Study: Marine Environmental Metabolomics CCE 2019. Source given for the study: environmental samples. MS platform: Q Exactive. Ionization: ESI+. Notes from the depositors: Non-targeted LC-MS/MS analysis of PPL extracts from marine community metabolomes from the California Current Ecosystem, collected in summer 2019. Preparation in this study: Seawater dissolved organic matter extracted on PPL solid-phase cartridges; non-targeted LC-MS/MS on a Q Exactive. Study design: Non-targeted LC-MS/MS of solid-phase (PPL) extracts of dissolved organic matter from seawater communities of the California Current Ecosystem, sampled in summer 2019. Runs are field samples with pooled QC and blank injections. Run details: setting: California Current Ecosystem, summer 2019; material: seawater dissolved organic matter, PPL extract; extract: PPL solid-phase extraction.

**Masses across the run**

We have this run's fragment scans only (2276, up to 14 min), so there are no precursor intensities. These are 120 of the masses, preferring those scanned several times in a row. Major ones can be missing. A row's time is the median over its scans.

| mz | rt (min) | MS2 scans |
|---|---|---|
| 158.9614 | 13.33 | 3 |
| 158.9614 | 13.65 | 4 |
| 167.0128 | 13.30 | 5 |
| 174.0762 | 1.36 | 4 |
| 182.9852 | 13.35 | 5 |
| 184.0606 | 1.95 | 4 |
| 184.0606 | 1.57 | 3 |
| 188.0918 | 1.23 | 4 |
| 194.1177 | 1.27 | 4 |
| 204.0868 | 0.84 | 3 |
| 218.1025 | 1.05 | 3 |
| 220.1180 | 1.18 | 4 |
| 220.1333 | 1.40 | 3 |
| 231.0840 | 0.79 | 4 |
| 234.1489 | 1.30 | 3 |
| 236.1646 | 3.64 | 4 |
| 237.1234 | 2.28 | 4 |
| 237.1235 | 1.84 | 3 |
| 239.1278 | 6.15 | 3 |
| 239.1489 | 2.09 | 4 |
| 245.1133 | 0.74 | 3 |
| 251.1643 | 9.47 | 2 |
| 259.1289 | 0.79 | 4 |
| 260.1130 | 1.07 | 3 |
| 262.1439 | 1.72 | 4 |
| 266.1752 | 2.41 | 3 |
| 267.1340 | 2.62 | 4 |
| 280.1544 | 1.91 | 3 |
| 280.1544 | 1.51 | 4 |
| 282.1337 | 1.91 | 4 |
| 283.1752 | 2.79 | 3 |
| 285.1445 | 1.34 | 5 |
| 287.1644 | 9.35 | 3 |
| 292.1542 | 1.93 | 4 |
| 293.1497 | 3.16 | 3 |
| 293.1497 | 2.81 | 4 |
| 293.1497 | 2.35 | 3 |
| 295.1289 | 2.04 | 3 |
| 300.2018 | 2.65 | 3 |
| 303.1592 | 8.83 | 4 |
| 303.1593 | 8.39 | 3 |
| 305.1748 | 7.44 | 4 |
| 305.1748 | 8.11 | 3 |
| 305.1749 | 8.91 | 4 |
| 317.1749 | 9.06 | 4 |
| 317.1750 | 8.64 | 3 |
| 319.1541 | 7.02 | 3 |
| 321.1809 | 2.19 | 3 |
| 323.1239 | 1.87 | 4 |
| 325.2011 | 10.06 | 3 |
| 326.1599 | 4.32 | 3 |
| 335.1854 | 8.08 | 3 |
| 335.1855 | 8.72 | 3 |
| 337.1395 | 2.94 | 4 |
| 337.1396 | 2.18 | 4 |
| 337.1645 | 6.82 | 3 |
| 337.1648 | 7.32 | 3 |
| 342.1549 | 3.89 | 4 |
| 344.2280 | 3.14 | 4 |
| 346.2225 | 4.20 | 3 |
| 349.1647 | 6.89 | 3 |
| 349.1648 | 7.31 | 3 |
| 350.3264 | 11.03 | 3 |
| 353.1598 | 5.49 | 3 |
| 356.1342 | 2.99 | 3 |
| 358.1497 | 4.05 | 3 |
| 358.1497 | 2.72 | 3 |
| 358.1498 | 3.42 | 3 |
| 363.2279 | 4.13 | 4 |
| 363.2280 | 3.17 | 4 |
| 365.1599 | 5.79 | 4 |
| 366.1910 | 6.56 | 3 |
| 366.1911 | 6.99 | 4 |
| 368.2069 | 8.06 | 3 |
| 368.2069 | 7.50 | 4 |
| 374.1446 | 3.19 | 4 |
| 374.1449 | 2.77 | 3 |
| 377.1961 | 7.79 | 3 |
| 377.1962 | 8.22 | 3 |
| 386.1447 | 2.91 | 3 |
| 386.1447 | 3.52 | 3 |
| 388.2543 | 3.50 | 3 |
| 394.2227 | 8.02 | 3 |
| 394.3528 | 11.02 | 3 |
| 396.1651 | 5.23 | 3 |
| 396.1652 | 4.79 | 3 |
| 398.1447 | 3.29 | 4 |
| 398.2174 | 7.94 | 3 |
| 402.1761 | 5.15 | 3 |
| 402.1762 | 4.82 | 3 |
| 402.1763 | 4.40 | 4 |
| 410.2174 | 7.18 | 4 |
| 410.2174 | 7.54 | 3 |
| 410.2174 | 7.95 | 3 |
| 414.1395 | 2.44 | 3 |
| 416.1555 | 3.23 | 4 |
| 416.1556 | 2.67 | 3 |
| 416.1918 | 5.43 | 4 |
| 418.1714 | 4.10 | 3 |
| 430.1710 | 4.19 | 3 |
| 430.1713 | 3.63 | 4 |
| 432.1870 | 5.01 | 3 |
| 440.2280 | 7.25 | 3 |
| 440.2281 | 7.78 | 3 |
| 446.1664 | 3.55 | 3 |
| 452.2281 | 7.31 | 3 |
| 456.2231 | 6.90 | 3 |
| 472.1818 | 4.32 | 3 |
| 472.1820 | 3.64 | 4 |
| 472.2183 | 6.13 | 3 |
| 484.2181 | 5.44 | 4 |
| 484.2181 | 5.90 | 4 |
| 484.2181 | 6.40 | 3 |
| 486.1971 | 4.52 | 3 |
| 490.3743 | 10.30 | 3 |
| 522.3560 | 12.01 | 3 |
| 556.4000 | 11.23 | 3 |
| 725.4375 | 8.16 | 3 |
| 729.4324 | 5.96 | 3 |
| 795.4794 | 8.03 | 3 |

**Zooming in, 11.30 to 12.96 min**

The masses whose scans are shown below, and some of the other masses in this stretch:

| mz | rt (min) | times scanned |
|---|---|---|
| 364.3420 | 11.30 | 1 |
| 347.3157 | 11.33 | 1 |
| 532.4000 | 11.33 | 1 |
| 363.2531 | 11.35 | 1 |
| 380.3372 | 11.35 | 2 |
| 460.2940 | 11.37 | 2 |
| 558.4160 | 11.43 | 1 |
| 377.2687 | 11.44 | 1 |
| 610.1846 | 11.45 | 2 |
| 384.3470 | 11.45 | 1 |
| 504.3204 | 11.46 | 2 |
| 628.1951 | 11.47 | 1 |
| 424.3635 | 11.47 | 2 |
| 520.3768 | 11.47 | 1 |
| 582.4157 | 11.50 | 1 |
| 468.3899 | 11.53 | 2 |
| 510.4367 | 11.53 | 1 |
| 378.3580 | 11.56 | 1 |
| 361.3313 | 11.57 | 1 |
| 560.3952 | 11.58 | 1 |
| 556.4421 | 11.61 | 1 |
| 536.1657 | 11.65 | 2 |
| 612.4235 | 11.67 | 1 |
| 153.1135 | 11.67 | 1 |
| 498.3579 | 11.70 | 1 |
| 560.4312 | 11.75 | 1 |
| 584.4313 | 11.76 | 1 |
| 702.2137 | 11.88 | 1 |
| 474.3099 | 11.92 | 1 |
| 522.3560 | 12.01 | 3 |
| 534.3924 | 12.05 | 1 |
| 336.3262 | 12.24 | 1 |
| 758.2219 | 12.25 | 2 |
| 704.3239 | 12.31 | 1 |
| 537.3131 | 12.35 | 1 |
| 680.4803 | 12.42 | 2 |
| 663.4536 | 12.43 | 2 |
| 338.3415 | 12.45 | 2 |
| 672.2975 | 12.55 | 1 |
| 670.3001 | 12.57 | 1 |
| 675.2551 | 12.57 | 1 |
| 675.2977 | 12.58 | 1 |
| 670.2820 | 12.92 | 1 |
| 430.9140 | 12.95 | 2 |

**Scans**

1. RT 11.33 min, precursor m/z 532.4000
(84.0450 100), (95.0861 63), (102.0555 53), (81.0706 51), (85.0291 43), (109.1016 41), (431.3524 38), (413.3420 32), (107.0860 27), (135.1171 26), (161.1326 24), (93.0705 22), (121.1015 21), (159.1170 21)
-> Composition C32H54NO5+; not identified further.
Peaks:
431.3524: C28H47O3+
413.3420: C28H45O2+
161.1326: C12H17+
159.1170: C12H15+
135.1171: C10H15+
121.1015: C9H13+
109.1016: C8H13+
107.0860: C8H11+
102.0555: C4H8NO2+
95.0861: C7H11+
93.0705: C7H9+
85.0291: C4H5O2+
84.0450: C4H6NO+
81.0706: C6H9+

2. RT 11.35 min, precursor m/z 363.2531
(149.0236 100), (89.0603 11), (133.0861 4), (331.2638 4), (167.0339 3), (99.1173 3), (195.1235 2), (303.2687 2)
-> Composition C22H35O4+; not identified further. Likely class: Benzene and substituted derivatives.
Peaks:
149.0236: C8H5O3+

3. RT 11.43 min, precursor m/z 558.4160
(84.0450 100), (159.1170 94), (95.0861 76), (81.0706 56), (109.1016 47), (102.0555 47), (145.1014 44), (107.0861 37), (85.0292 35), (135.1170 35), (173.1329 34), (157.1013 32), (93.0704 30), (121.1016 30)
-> Composition C34H56NO5+; not identified further.
Peaks:
173.1329: C13H17+
159.1170: C12H15+
157.1013: C12H13+
135.1170: C10H15+
121.1016: C9H13+
109.1016: C8H13+
107.0861: C8H11+
102.0555: C4H8NO2+
95.0861: C7H11+
93.0704: C7H9+
85.0292: C4H5O2+
84.0450: C4H6NO+
81.0706: C6H9+

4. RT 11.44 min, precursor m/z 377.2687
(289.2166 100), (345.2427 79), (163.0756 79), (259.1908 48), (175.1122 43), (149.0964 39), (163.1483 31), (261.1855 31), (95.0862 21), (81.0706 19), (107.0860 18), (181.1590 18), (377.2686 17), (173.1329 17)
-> Composition C23H37O4+; not identified further.
Peaks:
377.2686: C23H37O4+ precursor
345.2427: C22H33O3+
289.2166: C19H29O2+
261.1855: C17H25O2+
259.1908: C14H27O4+
181.1590: C12H21O+
175.1122: C12H15O+
173.1329: C13H17+
163.1483: C12H19+
163.0756: C10H11O2+
149.0964: C10H13O+
107.0860: C8H11+
95.0862: C7H11+
81.0706: C6H9+

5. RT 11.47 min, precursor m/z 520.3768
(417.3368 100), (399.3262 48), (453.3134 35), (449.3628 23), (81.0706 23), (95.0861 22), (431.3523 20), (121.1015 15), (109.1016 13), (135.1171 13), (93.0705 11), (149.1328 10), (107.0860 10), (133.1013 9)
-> Fragments with one fitting formula: 149.1328 C11H17+, 135.1171 C10H15+, 133.1013 C10H13+, 121.1015 C9H13+, 109.1016 C8H13+, 107.0860 C8H11+, 95.0861 C7H11+, 93.0705 C7H9+, 81.0706 C6H9+.

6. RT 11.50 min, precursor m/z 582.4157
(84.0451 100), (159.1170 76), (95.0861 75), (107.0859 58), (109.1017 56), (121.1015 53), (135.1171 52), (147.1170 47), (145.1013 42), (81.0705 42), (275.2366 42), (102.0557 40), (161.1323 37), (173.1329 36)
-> Composition C36H56NO5+; not identified further.
Peaks:
173.1329: C13H17+
161.1323: C12H17+
159.1170: C12H15+
147.1170: C11H15+
135.1171: C10H15+
121.1015: C9H13+
109.1017: C8H13+
107.0859: C8H11+
102.0557: C4H8NO2+
95.0861: C7H11+
84.0451: C4H6NO+
81.0705: C6H9+

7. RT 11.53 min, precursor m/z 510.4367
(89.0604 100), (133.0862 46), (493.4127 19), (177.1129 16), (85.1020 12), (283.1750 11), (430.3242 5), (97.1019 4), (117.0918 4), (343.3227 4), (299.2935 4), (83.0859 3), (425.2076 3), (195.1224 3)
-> Likely formula C27H56O7 ([M+NH4]+, ion C27H60NO7+). Likely class: Organooxygen compounds.
Candidates for C27H56O7 [M+NH4]+, with the chance of each:
0.50 CCCCCCCCCCCCCCCOCCOCCOCCOCCOCCOCCO
0.50 none of these
Peaks:
493.4127: C27H57O7+
97.1019: C7H13+
85.1020: C6H13+

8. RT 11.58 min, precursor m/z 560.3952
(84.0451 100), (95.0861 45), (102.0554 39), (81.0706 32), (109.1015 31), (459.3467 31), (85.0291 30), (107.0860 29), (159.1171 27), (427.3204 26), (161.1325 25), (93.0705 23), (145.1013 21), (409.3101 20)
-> Composition C33H54NO6+; not identified further.
Peaks:
161.1325: C12H17+
159.1171: C12H15+
109.1015: C8H13+
107.0860: C8H11+
102.0554: C4H8NO2+
95.0861: C7H11+
93.0705: C7H9+
85.0291: C4H5O2+
84.0451: C4H6NO+
81.0706: C6H9+

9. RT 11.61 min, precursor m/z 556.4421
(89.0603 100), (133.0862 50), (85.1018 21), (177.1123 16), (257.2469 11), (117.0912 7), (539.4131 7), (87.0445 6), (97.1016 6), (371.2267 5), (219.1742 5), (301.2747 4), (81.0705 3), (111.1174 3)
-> Composition C28H62NO9+; not identified further. Likely class: Organooxygen compounds.
Peaks:
177.1123: C8H17O4+
133.0862: C6H13O3+
117.0912: C6H13O2+
97.1016: C7H13+
89.0603: C4H9O2+
87.0445: C4H7O2+
85.1018: C6H13+

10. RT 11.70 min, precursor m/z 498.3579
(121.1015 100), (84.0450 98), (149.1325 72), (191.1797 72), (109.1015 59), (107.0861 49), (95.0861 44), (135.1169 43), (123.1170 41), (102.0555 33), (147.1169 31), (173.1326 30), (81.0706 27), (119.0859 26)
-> Composition C31H48NO4+; not identified further.
Peaks:
191.1797: C14H23+
173.1326: C13H17+
149.1325: C11H17+
147.1169: C11H15+
135.1169: C10H15+
123.1170: C9H15+
121.1015: C9H13+
119.0859: C9H11+
109.1015: C8H13+
107.0861: C8H11+
102.0555: C4H8NO2+
95.0861: C7H11+
84.0450: C4H6NO+
81.0706: C6H9+

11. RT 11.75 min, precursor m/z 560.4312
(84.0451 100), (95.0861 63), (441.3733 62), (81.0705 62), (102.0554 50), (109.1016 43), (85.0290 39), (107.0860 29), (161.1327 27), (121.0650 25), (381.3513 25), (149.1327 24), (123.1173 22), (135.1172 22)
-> Composition C34H58NO5+; not identified further.
Peaks:
441.3733: C30H49O2+
161.1327: C12H17+
149.1327: C11H17+
135.1172: C10H15+
123.1173: C9H15+
121.0650: C8H9O+
109.1016: C8H13+
107.0860: C8H11+
102.0554: C4H8NO2+
95.0861: C7H11+
85.0290: C4H5O2+
84.0451: C4H6NO+
81.0705: C6H9+

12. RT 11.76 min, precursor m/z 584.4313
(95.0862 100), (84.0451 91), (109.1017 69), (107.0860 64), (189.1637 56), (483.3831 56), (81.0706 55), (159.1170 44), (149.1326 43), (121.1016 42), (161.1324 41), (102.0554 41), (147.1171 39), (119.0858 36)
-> Composition C36H58NO5+; not identified further. Likely class: Prenol lipids.
Peaks:
189.1637: C14H21+
161.1324: C12H17+
159.1170: C12H15+
149.1326: C11H17+
147.1171: C11H15+
121.1016: C9H13+
119.0858: C9H11+
109.1017: C8H13+
107.0860: C8H11+
102.0554: C4H8NO2+
95.0862: C7H11+
84.0451: C4H6NO+
81.0706: C6H9+

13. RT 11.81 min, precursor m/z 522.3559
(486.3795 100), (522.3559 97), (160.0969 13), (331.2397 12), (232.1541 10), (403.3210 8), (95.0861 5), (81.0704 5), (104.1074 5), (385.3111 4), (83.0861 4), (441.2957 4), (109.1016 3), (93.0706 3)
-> Fragments with one fitting formula: 104.1074 C5H14NO+, 95.0861 C7H11+, 81.0704 C6H9+.

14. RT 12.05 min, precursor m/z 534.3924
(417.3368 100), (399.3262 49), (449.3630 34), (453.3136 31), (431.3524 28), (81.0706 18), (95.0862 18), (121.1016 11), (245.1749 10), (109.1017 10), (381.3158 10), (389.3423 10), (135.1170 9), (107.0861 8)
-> Likely formula C29H53ClO5 ([M+NH4]+, ion C29H57ClNO5+).

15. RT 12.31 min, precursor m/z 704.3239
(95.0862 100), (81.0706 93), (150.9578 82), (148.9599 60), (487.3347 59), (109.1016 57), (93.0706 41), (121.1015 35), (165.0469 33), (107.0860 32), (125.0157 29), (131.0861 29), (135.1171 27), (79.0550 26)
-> Fragments with one fitting formula: 135.1171 C10H15+, 131.0861 C10H11+, 121.1015 C9H13+, 109.1016 C8H13+, 107.0860 C8H11+, 95.0862 C7H11+, 93.0706 C7H9+, 81.0706 C6H9+, 79.0550 C6H7+.

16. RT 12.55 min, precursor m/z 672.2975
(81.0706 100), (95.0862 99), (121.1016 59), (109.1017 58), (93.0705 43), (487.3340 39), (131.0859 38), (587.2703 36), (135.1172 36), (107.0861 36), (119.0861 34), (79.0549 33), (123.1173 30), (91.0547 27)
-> Fragments with one fitting formula: 135.1172 C10H15+, 131.0859 C10H11+, 123.1173 C9H15+, 121.1016 C9H13+, 119.0861 C9H11+, 109.1017 C8H13+, 107.0861 C8H11+, 95.0862 C7H11+, 93.0705 C7H9+, 91.0547 C7H7+, 81.0706 C6H9+, 79.0549 C6H7+.

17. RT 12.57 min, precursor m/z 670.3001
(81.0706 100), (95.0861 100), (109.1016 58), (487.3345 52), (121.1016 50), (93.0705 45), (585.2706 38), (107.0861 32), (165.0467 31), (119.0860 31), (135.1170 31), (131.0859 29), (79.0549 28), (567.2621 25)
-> Fragments with one fitting formula: 135.1170 C10H15+, 131.0859 C10H11+, 121.1016 C9H13+, 119.0860 C9H11+, 109.1016 C8H13+, 107.0861 C8H11+, 95.0861 C7H11+, 93.0705 C7H9+, 81.0706 C6H9+, 79.0549 C6H7+.

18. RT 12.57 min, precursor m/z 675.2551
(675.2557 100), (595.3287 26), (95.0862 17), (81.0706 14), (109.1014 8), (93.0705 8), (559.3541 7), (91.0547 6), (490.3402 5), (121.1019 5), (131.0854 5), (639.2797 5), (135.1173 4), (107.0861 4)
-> Mass differences fit HCl to 639.2797. Fragments with one fitting formula: 135.1173 C10H15+, 121.1019 C9H13+, 109.1014 C8H13+, 107.0861 C8H11+, 95.0862 C7H11+, 93.0705 C7H9+, 91.0547 C7H7+, 81.0706 C6H9+.

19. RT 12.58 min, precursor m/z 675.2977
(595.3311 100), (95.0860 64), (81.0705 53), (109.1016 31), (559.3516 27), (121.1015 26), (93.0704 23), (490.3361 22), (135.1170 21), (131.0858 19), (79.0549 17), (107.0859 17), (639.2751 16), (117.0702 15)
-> Fragments with one fitting formula: 135.1170 C10H15+, 131.0858 C10H11+, 121.1015 C9H13+, 117.0702 C9H9+, 109.1016 C8H13+, 107.0859 C8H11+, 95.0860 C7H11+, 93.0704 C7H9+, 81.0705 C6H9+, 79.0549 C6H7+.

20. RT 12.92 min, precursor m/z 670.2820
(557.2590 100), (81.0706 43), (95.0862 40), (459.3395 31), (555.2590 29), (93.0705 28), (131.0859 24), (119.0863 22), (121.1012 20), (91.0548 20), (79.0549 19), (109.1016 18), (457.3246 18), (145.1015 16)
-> Fragments with one fitting formula: 131.0859 C10H11+, 121.1012 C9H13+, 119.0863 C9H11+, 109.1016 C8H13+, 95.0862 C7H11+, 93.0705 C7H9+, 91.0548 C7H7+, 81.0706 C6H9+, 79.0549 C6H7+.

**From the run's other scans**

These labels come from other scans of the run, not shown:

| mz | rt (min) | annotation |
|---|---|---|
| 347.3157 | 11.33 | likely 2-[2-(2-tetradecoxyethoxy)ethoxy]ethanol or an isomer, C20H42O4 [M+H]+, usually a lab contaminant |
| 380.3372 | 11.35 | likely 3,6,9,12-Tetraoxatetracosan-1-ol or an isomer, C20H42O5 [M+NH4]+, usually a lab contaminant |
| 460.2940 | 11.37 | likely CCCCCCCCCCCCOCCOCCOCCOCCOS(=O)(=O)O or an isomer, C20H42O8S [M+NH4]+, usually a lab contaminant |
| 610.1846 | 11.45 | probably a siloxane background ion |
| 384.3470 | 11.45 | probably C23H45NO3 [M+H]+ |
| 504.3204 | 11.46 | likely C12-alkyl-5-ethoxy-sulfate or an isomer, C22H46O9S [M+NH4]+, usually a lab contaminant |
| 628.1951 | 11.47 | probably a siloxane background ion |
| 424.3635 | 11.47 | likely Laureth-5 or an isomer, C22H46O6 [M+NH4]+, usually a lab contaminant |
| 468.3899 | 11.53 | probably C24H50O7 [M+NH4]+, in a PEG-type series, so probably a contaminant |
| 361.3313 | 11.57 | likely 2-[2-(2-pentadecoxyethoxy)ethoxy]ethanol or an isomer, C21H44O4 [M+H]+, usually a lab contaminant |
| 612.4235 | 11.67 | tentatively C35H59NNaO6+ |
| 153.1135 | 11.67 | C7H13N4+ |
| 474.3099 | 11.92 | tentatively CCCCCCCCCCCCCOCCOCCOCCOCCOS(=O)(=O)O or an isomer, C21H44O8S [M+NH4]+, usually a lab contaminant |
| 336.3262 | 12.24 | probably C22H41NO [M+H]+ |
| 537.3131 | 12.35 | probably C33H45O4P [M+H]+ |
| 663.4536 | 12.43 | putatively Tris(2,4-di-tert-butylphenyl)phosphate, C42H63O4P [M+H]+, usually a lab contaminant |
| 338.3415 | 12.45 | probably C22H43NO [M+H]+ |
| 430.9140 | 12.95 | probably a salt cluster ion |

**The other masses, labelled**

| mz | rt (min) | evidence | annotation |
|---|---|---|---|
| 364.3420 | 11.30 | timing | probably [M+NH4]+ of the molecule that gives 347.3157 (likely 2-[2-(2-tetradecoxyethoxy)ethoxy]ethanol or an isomer), usually a lab contaminant |
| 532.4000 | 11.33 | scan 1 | C32H54NO5+ |
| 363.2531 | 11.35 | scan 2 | C22H35O4+ |
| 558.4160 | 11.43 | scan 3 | C34H56NO5+ |
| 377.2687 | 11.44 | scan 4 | C23H37O4+ |
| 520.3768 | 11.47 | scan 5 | not assigned |
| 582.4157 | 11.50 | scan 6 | C36H56NO5+ |
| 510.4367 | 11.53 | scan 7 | probably C27H56O7 [M+NH4]+ |
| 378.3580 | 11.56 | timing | probably [M+NH4]+ of the molecule that gives 361.3313 (likely 2-[2-(2-pentadecoxyethoxy)ethoxy]ethanol or an isomer), usually a lab contaminant |
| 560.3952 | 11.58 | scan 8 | C33H54NO6+ |
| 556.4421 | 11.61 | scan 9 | C28H62NO9+, in a PEG-type series, so probably a contaminant |
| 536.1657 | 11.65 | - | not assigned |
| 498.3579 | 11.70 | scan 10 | C31H48NO4+ |
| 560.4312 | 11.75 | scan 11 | C34H58NO5+ |
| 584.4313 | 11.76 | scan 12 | C36H58NO5+ |
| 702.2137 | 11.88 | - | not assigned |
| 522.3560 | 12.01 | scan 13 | not assigned |
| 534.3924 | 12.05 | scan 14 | probably C29H53ClO5 [M+NH4]+ |
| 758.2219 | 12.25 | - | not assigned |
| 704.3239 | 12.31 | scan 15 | not assigned |
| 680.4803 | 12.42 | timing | probably [M+NH4]+ of the molecule that gives 663.4536 (putatively Tris(2,4-di-tert-butylphenyl)phosphate), usually a lab contaminant |
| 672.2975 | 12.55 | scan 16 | not assigned |
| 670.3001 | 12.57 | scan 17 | not assigned |
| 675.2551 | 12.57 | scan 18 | not assigned |
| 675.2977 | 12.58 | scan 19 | not assigned |
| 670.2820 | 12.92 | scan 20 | not assigned |

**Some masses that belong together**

- At 11.33 min, 2 masses probably come from one molecule, likely 2-[2-(2-tetradecoxyethoxy)ethoxy]ethanol or an isomer (C20H42O4), usually a lab contaminant: 347.3157 [M+H]+ and 364.3420 [M+NH4]+.
- At 11.57 min, 2 masses probably come from one molecule, likely 2-[2-(2-pentadecoxyethoxy)ethoxy]ethanol or an isomer (C21H44O4), usually a lab contaminant: 361.3313 [M+H]+ and 378.3580 [M+NH4]+.
- At 12.43 min, 2 masses probably come from one molecule, putatively Tris(2,4-di-tert-butylphenyl)phosphate (C42H63O4P), usually a lab contaminant: 663.4536 [M+H]+ and 680.4803 [M+NH4]+.